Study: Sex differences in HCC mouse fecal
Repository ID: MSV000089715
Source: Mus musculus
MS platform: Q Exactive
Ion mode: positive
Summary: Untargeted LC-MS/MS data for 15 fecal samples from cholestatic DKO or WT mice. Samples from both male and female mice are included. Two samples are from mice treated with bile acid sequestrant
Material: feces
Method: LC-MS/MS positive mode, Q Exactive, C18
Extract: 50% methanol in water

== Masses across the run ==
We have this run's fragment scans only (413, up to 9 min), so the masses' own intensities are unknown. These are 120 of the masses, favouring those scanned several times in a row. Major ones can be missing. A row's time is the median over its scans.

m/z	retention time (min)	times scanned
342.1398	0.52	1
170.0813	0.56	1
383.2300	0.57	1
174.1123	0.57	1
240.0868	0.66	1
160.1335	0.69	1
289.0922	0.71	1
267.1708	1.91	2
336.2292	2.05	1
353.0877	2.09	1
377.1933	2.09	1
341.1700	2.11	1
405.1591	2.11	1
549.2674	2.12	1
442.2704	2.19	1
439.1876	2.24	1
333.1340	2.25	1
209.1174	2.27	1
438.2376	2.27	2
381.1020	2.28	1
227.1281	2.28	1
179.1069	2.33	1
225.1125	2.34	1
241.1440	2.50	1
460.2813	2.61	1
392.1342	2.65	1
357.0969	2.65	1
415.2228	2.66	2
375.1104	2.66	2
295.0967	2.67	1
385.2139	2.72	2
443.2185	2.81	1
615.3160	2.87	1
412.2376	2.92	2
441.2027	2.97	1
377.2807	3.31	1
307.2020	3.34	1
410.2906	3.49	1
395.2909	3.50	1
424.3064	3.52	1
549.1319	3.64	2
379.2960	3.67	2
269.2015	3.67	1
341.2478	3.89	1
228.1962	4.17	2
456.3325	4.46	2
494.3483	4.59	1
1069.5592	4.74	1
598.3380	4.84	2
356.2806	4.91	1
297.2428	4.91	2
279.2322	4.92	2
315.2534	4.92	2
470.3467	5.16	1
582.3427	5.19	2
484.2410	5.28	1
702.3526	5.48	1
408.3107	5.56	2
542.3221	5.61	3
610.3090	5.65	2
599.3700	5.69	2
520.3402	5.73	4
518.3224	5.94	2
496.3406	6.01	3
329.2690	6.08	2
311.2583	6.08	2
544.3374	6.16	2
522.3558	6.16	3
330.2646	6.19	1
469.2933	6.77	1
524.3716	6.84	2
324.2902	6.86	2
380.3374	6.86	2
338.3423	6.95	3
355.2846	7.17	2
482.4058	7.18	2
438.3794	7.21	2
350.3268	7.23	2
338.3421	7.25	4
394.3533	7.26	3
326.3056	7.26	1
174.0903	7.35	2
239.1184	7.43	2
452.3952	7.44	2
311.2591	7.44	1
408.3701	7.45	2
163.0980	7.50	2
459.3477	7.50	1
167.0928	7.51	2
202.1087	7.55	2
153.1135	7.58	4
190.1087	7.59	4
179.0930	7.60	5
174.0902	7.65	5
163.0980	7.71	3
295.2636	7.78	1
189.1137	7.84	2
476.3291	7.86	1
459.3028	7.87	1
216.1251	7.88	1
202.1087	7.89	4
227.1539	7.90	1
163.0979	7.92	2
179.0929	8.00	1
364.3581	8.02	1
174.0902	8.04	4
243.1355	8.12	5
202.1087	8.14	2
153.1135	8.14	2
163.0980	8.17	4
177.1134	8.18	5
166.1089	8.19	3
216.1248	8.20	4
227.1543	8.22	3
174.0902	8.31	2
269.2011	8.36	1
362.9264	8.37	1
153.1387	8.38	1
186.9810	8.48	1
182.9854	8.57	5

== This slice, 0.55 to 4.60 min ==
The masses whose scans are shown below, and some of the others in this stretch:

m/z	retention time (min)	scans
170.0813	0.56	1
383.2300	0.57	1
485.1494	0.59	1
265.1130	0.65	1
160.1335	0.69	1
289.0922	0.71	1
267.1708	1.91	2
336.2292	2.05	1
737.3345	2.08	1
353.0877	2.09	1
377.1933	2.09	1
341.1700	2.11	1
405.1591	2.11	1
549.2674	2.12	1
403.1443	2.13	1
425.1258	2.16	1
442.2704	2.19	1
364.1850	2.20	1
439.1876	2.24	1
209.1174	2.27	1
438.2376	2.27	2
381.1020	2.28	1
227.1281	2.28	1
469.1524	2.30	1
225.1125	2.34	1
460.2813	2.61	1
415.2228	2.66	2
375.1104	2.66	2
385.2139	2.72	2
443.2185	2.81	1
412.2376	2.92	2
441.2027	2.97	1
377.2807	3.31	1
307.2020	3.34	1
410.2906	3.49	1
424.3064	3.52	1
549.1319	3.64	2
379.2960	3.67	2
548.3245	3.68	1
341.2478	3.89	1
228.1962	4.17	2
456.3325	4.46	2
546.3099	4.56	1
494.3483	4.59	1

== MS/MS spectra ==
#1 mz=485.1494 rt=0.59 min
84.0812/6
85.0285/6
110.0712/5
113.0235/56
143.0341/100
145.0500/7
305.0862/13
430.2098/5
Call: Ranked ion formulas (unconfirmed): C23H25N4O6S+ 0.38. Losses from the precursor: C6H12O6 to 305.0862. Small ions: 145.0500 C6H9O4+, 143.0341 C6H7O4+, 113.0235 C5H5O3+, 110.0712 C5H8N3+, 85.0285 C4H5O2+, 84.0812 C5H10N+.

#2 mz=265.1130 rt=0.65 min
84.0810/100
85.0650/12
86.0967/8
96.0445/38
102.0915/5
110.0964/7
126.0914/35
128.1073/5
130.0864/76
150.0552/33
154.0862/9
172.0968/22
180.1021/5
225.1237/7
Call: Small ions: 126.0914 C7H12NO+, 110.0964 C7H12N+, 96.0445 C5H6NO+, 86.0967 C5H12N+, 84.0810 C5H10N+.

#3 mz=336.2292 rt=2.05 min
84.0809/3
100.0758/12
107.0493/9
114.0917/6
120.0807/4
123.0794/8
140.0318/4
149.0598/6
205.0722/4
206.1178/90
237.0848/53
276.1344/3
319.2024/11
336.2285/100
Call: Losses from the precursor: NH3 to 319.2024. Small ions: 114.0917 C6H12NO+, 107.0493 C7H7O+, 100.0758 C5H10NO+.

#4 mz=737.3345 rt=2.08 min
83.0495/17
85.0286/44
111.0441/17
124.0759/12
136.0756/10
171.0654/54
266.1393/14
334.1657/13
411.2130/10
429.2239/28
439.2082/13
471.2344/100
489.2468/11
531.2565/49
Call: Ranked ion formulas (unconfirmed): C32H53N2O17+ 0.43. Small ions: 171.0654 C8H11O4+, 136.0756 C8H10NO+, 124.0759 C7H10NO+, 111.0441 C6H7O2+, 85.0286 C4H5O2+, 83.0495 C5H7O+.

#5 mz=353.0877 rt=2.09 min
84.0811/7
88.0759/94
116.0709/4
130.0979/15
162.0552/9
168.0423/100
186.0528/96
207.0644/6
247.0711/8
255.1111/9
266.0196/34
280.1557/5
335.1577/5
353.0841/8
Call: Likely metal adduct ion. Estimated probability 0.54.

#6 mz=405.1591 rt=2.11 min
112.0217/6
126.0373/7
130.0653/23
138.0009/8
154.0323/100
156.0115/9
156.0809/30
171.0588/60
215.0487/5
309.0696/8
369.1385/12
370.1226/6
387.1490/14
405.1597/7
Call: Ranked ion formulas (unconfirmed): C19H25N4O4S+ 0.35. Losses from the precursor: H2O to 387.1490, 2 H2O to 369.1385. Small ions: 156.0809 C11H10N+, 130.0653 C9H8N+.

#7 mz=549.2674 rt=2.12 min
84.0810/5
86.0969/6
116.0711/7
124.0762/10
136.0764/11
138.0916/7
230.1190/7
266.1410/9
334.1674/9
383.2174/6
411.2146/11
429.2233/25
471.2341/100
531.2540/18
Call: Small ions: 138.0916 C8H12NO+, 124.0762 C7H10NO+, 116.0711 C5H10NO2+, 86.0969 C5H12N+.

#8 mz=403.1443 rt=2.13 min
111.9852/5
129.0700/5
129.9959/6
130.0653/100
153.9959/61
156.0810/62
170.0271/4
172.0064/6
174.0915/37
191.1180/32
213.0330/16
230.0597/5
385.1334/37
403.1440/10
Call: Tentative composition C19H23N4O4S+. Estimated probability 0.54.
Peak formulas, by exact mass: 111.9852 = C4H2NOS+; 129.0700 = C10H9+; 129.9959 = C4H4NO2S+; 130.0653 = C9H8N+; 153.9959 = C6H4NO2S+; 156.0810 = C11H10N+; 170.0271 = C7H8NO2S+; 172.0064 = C6H6NO3S+; 174.0915 = C11H12NO+; 191.1180 = C11H15N2O+; 385.1334 = C19H21N4O3S+ (H2O lost); 403.1440 = C19H23N4O4S+ precursor

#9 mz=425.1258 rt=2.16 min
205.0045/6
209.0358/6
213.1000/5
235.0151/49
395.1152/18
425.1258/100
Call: Ranked ion formulas (unconfirmed): C19H22N4NaO4S+ 0.21. Losses from the precursor: CH2O to 395.1152.

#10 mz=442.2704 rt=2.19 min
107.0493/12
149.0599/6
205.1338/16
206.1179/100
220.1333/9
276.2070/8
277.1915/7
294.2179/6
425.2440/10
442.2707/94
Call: Likely formula C25H35N3O4 ([M+H]+, ion C25H36N3O4+). Estimated probability 0.86.
Possible structures for C25H35N3O4 [M+H]+ (probability): NCCCCN(CCCNC(=O)CCc1ccc(O)cc1)C(=O)CCc1ccc(O)cc1 (in silico), p=11%; O=C(CCc1ccc(O)cc1)NCCCCNCCCNC(=O)CCc1ccc(O)cc1 (in silico), p=5%; not listed, p=84%
Peak formulas, by exact mass: 107.0493 = C7H7O+; 149.0599 = C9H9O2+; 205.1338 = C12H17N2O+; 206.1179 = C12H16NO2+; 220.1333 = C13H18NO2+; 276.2070 = C16H26N3O+ (C9H10O3 lost); 277.1915 = C16H25N2O2+ (C9H11NO2 lost); 294.2179 = C16H28N3O2+ (C9H8O2 lost); 425.2440 = C25H33N2O4+ (NH3 lost); 442.2707 = C25H36N3O4+ precursor

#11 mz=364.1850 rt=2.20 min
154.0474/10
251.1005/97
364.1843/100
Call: Tentative composition C16H27N3NaO5+. Estimated probability 0.71.
Peak formulas, by exact mass: 154.0474 = C5H9NNaO3+; 251.1005 = C10H16N2NaO4+ (C6H11NO lost); 364.1843 = C16H27N3NaO5+ precursor

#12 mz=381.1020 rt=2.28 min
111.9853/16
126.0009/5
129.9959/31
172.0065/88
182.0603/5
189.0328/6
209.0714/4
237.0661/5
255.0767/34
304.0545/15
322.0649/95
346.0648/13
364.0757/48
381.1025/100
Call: Tentative composition C19H17N4O3S+. Estimated probability 0.88.
Peak formulas, by exact mass: 111.9853 = C4H2NOS+; 126.0009 = C5H4NOS+; 129.9959 = C4H4NO2S+; 172.0065 = C6H6NO3S+; 237.0661 = C14H9N2O2+ (C5H8N2OS lost); 255.0767 = C14H11N2O3+ (C5H6N2S lost); 304.0545 = C17H10N3OS+ (C2H7NO2 lost); 322.0649 = C17H12N3O2S+ (C2H5NO lost); 346.0648 = C19H12N3O2S+ (H2O + NH3 lost); 364.0757 = C19H14N3O3S+ (NH3 lost); 381.1025 = C19H17N4O3S+ precursor

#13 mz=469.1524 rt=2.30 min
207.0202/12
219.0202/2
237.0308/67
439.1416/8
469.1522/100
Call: Ranked ion formulas (unconfirmed): C16H30NaO14+ 0.26; C21H26N4NaO5S+ 0.19. Losses from the precursor: CH2O to 439.1416.

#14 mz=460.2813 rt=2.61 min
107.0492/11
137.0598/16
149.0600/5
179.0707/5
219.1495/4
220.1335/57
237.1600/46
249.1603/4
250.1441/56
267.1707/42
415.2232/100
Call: Ranked ion formulas (unconfirmed): C25H38N3O5+ 0.74. If right, neutral C25H37N3O5, [M+H]+. Assuming C25H38N3O5+: assigned ions: 415.2232 C23H31N2O5+, 267.1707 C14H23N2O3+, 250.1441 C14H20NO3+, 237.1600 C13H21N2O2+, 220.1335 C13H18NO2+, 219.1495 C13H19N2O+, 179.0707 C10H11O3+, 149.0600 C9H9O2+, 137.0598 C8H9O2+, 107.0492 C7H7O+. Losses from the precursor: C2H7N to 415.2232.

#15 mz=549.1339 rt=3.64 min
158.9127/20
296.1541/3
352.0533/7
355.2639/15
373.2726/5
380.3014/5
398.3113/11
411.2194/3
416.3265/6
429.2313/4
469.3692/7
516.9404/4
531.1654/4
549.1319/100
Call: No annotation.

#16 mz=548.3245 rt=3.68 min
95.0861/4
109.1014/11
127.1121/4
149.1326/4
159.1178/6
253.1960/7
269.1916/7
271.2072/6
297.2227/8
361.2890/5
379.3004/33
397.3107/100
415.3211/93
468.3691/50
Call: Composition C27H50NO8S+; not identified further.

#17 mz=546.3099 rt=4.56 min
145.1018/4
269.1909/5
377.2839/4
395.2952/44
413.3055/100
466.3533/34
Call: Tentative composition C27H48NO8S+.

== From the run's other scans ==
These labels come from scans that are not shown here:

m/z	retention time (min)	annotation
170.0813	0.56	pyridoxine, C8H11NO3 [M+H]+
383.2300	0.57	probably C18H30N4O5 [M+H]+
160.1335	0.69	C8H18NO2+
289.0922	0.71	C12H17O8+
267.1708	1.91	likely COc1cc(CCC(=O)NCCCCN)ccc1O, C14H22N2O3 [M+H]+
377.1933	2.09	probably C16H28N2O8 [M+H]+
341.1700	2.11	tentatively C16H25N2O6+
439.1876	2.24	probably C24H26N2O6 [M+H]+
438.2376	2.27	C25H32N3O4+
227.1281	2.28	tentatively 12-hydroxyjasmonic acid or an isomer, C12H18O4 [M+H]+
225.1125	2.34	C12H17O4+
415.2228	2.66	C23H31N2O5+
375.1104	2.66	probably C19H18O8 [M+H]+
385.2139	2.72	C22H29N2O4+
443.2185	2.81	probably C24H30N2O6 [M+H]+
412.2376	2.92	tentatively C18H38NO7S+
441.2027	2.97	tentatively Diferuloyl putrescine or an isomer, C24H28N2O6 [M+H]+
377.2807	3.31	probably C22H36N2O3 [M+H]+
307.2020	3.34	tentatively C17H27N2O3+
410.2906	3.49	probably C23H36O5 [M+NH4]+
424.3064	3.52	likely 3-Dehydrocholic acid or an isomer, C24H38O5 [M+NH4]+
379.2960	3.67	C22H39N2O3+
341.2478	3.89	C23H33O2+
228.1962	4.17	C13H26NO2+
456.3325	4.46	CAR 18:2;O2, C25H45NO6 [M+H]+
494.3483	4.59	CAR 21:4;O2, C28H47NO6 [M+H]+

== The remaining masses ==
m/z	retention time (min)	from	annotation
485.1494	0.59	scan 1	no label
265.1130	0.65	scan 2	no label
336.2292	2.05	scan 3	no label
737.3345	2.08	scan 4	no label
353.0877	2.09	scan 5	probably a metal adduct ion
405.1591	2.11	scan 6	no label
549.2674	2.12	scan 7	no label
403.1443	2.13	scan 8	tentatively C19H23N4O4S+
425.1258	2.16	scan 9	no label
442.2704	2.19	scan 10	probably C25H35N3O4 [M+H]+
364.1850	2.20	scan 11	tentatively C16H27N3NaO5+
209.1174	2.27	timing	probably [M+H-H2O]+ of the molecule that gives 227.1281 (tentatively 12-hydroxyjasmonic acid or an isomer)
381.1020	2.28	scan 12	tentatively C19H17N4O3S+
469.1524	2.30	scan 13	no label
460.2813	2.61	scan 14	no label
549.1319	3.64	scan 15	no label
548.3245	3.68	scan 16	probably C27H50NO8S+
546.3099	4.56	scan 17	tentatively C27H48NO8S+

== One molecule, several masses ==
- At 2.28 min, 2 masses probably come from one molecule, tentatively 12-hydroxyjasmonic acid or an isomer (C12H18O4): 227.1281 [M+H]+ and 209.1174 [M+H-H2O]+.